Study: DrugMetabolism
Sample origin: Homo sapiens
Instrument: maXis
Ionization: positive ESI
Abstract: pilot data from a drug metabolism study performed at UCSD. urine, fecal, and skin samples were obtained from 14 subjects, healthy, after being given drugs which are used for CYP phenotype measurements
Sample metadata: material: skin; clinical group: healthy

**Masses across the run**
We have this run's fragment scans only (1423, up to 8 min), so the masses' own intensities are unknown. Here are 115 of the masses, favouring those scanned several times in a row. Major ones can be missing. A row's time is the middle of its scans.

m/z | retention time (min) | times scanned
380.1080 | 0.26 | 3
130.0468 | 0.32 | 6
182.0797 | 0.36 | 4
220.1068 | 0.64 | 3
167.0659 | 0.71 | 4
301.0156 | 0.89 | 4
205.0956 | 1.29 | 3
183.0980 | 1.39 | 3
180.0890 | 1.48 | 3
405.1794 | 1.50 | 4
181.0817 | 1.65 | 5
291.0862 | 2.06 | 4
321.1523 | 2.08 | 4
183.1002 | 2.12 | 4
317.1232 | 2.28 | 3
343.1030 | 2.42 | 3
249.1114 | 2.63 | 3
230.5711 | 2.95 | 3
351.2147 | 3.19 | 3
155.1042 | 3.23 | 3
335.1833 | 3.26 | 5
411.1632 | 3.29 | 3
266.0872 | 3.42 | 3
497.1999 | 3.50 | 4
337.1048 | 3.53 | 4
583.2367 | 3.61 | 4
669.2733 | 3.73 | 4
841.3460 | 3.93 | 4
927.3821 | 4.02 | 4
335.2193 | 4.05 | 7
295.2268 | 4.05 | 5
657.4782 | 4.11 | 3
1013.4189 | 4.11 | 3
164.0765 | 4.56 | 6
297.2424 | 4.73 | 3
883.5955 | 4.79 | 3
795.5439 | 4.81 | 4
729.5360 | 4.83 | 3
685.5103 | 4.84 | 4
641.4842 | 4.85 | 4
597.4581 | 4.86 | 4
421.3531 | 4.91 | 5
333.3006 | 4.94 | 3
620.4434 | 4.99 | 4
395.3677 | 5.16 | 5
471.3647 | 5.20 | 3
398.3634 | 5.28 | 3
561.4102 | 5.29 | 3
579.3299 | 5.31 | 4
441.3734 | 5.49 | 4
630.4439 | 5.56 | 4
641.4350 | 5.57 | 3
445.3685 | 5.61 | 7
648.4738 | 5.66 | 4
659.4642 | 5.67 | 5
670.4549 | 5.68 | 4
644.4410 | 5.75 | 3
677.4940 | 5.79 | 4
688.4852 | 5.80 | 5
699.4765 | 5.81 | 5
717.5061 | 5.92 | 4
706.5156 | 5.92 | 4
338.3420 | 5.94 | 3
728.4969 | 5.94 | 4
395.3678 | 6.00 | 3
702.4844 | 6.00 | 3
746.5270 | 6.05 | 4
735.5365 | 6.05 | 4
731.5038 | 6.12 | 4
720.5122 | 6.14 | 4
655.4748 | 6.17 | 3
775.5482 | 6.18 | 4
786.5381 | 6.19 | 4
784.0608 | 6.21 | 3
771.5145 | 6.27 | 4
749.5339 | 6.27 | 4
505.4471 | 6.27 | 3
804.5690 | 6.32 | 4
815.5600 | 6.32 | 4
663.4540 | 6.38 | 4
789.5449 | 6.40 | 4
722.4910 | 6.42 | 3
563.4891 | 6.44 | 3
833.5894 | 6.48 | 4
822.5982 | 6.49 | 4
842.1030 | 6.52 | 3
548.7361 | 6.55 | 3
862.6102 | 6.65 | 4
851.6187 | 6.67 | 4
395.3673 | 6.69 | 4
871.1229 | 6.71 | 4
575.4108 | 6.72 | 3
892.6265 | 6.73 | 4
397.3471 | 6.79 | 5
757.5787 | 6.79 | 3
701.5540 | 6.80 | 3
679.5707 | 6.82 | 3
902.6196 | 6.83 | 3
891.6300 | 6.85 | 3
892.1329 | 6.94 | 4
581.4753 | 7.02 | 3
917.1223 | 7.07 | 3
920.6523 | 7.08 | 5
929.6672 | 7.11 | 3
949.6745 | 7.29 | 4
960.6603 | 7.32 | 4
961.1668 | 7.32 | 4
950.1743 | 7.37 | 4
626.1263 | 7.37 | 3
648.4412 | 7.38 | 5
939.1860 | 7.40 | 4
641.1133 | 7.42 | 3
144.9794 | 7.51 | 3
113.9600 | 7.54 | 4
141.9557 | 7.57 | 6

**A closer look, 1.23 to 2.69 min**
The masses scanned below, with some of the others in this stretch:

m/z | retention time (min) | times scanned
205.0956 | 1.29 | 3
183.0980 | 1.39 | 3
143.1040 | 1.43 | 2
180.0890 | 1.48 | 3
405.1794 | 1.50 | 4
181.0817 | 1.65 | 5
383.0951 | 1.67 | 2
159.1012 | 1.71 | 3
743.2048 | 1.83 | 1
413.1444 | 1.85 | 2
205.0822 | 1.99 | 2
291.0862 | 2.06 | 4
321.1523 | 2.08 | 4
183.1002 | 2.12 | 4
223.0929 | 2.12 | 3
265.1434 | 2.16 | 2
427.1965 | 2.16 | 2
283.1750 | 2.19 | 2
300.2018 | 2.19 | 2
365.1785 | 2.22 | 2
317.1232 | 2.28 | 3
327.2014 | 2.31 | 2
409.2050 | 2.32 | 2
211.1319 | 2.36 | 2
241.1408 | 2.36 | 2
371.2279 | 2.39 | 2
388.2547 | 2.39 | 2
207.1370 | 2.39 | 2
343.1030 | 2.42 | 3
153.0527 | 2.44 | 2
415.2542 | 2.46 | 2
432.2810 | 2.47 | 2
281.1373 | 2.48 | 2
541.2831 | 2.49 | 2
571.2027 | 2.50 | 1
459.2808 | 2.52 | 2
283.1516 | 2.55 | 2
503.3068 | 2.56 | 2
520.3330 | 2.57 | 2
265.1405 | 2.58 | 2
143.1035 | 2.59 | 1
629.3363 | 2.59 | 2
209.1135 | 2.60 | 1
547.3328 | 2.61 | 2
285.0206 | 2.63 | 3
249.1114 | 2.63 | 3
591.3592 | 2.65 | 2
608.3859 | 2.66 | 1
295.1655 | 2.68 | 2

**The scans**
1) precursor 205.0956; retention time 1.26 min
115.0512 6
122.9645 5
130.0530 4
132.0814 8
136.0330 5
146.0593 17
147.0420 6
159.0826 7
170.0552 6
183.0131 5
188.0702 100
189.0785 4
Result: [M+H]+ of C11H12N2O2, probably Tryptophan, NC(Cc1c[nH]c2ccccc12)C(=O)O. Likely class: Indoles and derivatives.
Candidates for C11H12N2O2 [M+H]+, with the chance of each: Tryptophan, NC(Cc1c[nH]c2ccccc12)C(=O)O, p=0.74 | something else, p=0.26

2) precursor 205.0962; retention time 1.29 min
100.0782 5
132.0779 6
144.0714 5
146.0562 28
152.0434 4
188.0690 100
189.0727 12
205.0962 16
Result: Losses from the precursor: NH3 to 188.0690. [M+H]+ of C11H12N2O2, probably Tryptophan, NC(Cc1c[nH]c2ccccc12)C(=O)O. A better scan would help confirm this.
Candidates for C11H12N2O2 [M+H]+, with the chance of each: Tryptophan, NC(Cc1c[nH]c2ccccc12)C(=O)O, p=0.72 | something else, p=0.28

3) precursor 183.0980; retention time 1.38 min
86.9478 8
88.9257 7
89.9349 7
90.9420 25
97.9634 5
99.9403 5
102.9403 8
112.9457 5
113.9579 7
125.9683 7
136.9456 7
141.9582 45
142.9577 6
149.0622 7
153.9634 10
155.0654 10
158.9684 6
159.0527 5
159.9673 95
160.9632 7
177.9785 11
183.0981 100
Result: Reads as inorganic or metal-containing ion.

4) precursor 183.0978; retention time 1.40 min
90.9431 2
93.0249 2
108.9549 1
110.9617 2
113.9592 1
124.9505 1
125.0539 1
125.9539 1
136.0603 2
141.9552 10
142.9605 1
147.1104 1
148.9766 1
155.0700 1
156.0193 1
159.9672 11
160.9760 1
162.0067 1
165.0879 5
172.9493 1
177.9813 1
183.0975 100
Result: Reads as inorganic or metal-containing ion.

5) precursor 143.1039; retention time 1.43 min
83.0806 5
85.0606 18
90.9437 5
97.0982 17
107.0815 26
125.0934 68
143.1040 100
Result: Losses from the precursor: H2O to 125.0934, 2 H2O to 107.0815, CH2O2 to 97.0982. Ion formula probably C6H16NaO2+. Another ion of the same compound would help confirm this.

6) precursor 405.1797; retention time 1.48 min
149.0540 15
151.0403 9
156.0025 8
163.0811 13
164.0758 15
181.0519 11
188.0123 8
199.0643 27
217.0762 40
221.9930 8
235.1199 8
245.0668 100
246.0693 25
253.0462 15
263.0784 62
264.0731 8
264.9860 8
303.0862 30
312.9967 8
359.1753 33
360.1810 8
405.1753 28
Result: Losses from the precursor: CH2O2 to 359.1753. Ion formula probably C24H25N2O4+. A better scan would help confirm this.

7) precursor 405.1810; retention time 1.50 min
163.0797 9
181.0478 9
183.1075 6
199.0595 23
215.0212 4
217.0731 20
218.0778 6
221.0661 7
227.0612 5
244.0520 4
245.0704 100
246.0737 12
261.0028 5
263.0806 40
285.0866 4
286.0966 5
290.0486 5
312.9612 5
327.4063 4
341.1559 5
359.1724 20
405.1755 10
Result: Losses from the precursor: CH2O2 to 359.1724. Ion formula probably C24H25N2O4+. A better scan would help confirm this.

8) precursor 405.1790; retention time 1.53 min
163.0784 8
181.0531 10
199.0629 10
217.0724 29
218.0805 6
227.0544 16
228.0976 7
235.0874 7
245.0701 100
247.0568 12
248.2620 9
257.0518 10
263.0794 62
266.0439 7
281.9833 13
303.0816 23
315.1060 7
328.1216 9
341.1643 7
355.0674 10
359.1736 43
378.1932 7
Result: Losses from the precursor: CH2O2 to 359.1736. Ion formula probably C24H25N2O4+. A better scan would help confirm this.

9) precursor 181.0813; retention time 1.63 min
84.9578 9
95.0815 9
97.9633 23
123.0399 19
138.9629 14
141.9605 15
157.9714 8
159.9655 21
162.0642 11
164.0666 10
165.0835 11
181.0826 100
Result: Losses from the precursor: C3H2O3 to 95.0815. Ion formula probably C8H14NaO3+. Another ion of the same compound would help confirm this.

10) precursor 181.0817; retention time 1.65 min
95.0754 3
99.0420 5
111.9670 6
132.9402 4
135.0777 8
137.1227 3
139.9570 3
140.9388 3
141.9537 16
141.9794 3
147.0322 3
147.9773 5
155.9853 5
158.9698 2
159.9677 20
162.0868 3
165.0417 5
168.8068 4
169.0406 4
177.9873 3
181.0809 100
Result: Reads as inorganic or metal-containing ion. A better scan would help confirm this.

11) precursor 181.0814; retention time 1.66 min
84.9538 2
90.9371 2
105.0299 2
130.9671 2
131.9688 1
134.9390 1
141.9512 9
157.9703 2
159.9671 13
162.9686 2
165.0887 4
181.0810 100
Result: Reads as inorganic or metal-containing ion. A better scan would help confirm this.

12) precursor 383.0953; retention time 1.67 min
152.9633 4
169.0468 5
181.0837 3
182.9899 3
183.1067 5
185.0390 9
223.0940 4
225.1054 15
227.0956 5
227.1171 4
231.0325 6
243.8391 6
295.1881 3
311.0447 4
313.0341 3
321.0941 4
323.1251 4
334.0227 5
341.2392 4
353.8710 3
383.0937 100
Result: Ion formula probably C15H20NaO10+. A better scan would help confirm this.

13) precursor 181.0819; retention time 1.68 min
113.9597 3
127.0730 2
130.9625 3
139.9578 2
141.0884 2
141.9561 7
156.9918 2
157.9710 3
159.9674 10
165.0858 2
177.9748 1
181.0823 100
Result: Reads as inorganic or metal-containing ion. A better scan would help confirm this.

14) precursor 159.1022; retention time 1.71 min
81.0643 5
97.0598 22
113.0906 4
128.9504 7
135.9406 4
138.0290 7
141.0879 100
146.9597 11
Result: The ion is C8H15O3+. A better scan would help confirm this.

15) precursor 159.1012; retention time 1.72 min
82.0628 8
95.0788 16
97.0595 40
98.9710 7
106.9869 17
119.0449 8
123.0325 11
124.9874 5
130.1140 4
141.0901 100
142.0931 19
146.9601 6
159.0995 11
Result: Losses from the precursor: H2O to 141.0901. The ion is C8H15O3+. A better scan would help confirm this.

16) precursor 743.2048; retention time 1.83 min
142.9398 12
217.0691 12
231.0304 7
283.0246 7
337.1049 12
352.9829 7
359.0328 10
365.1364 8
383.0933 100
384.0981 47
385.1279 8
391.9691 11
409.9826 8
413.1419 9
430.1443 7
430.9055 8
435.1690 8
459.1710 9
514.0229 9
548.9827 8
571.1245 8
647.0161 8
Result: Candidate ion formulas, none certain: C32H39O20+, score 0.45. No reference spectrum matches.

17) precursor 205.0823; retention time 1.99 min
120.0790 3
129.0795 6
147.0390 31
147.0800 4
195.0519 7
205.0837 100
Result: Ion formula probably C10H14NaO3+. A better scan would help confirm this.

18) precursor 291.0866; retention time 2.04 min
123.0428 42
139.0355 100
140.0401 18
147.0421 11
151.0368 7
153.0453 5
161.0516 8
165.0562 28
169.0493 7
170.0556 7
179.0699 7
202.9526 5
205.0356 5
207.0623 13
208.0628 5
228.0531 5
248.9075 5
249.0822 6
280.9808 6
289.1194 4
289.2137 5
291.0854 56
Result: The ion is C15H15O6+. A better scan would help confirm this.

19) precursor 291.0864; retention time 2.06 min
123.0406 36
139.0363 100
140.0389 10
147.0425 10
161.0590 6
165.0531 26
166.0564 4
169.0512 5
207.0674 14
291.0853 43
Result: The ion is C15H15O6+. A better scan would help confirm this. Much of the strong signal is not assigned to this ion.

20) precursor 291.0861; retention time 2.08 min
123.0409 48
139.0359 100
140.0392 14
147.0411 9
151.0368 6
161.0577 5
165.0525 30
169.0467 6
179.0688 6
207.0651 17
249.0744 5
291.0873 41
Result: The ion is C15H15O6+. A better scan would help confirm this. Much of the strong signal is not assigned to this ion.

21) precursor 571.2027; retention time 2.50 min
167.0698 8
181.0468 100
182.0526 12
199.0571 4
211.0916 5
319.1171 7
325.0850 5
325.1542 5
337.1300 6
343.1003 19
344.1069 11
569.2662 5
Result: Likely formula C26H34O14 ([M+H]+, ion C26H35O14+).

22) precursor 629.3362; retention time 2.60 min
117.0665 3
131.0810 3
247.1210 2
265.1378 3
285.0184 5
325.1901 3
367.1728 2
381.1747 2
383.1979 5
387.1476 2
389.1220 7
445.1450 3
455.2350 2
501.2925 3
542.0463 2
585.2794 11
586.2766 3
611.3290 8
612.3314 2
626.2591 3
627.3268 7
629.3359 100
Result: Candidate ion formulas, none certain: C38H46FN2O5+, score 0.76; C29H49N4O11+, score 0.12. If right, neutral C38H45FN2O5, [M+H]+. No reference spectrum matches.

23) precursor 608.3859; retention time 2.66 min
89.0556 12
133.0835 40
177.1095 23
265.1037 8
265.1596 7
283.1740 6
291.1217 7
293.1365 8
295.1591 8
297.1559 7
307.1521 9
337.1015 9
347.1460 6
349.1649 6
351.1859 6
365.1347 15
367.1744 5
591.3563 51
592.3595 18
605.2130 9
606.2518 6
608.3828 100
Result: Best structure, with high confidence: HO-PEG13-OH, OCCOCCOCCOCCOCCOCCOCCOCCOCCOCCOCCOCCOCCO (C26H54O14, [M+NH4]+).
Candidates for C26H54O14 [M+NH4]+, with the chance of each: HO-PEG13-OH, OCCOCCOCCOCCOCCOCCOCCOCCOCCOCCOCCOCCOCCO, p=1.00 | something else, p=0.00

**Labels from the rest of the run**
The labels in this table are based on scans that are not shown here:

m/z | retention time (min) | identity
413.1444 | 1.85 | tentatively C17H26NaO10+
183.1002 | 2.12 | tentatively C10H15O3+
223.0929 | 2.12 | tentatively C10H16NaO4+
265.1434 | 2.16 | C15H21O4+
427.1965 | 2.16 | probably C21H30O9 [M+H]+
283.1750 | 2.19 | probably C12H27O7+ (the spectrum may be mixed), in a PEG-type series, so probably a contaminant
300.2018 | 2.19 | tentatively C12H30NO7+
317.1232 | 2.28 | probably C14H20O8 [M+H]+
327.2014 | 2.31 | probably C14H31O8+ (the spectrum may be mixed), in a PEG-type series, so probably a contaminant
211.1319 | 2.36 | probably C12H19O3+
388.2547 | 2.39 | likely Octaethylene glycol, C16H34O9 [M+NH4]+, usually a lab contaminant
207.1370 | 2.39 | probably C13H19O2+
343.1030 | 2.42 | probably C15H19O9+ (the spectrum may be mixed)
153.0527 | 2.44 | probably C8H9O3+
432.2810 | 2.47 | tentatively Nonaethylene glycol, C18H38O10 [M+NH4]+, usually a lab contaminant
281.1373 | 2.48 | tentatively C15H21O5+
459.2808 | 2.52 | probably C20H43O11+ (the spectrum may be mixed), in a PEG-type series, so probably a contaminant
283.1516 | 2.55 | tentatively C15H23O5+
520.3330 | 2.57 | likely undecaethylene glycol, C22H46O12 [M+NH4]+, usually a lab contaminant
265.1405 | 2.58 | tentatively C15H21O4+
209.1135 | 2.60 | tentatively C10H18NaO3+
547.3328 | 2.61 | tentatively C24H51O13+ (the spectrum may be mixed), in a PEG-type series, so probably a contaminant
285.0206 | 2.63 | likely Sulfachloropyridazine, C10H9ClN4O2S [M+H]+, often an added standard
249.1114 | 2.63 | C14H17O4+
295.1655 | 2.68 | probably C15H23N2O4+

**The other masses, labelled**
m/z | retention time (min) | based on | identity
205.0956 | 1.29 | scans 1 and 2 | likely Tryptophan, C11H12N2O2 [M+H]+
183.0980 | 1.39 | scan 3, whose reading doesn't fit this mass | unknown
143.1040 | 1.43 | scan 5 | tentatively C6H16NaO2+
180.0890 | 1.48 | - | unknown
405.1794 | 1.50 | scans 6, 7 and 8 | tentatively C24H25N2O4+
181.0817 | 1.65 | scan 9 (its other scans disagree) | tentatively C8H14NaO3+
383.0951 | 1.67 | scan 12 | tentatively C15H20NaO10+
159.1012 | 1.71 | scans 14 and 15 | probably C8H15O3+
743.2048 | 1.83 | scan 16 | unknown
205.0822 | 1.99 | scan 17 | tentatively C10H14NaO3+
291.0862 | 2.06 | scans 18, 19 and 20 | probably C15H15O6+
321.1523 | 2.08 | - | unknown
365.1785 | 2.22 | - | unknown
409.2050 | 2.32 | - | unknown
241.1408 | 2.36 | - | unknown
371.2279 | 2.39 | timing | probably [M+H]+ of the molecule that gives 388.2547 (likely Octaethylene glycol), usually a lab contaminant
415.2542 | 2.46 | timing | probably [M+H]+ of the molecule that gives 432.2810 (tentatively Nonaethylene glycol), usually a lab contaminant
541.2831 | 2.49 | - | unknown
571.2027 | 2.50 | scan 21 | probably C26H34O14 [M+H]+
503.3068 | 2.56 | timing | probably [M+H]+ of the molecule that gives 520.3330 (likely undecaethylene glycol), usually a lab contaminant
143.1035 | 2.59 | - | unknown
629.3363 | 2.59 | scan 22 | unknown
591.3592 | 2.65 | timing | probably [M+H]+ of the molecule that gives 608.3859 (HO-PEG13-OH), usually a lab contaminant
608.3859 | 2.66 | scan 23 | HO-PEG13-OH, C26H54O14 [M+NH4]+, usually a lab contaminant

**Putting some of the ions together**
- At 2.39 min, 2 masses probably come from one molecule, likely Octaethylene glycol (C16H34O9), usually a lab contaminant: 388.2547 [M+NH4]+ and 371.2279 [M+H]+.
- At 2.47 min, 2 masses probably come from one molecule, tentatively Nonaethylene glycol (C18H38O10), usually a lab contaminant: 432.2810 [M+NH4]+ and 415.2542 [M+H]+.
- At 2.57 min, 2 masses probably come from one molecule, likely undecaethylene glycol (C22H46O12), usually a lab contaminant: 520.3330 [M+NH4]+ and 503.3068 [M+H]+.
- At 2.66 min, 2 masses probably come from one molecule, HO-PEG13-OH (C26H54O14), usually a lab contaminant: 608.3859 [M+NH4]+ and 591.3592 [M+H]+.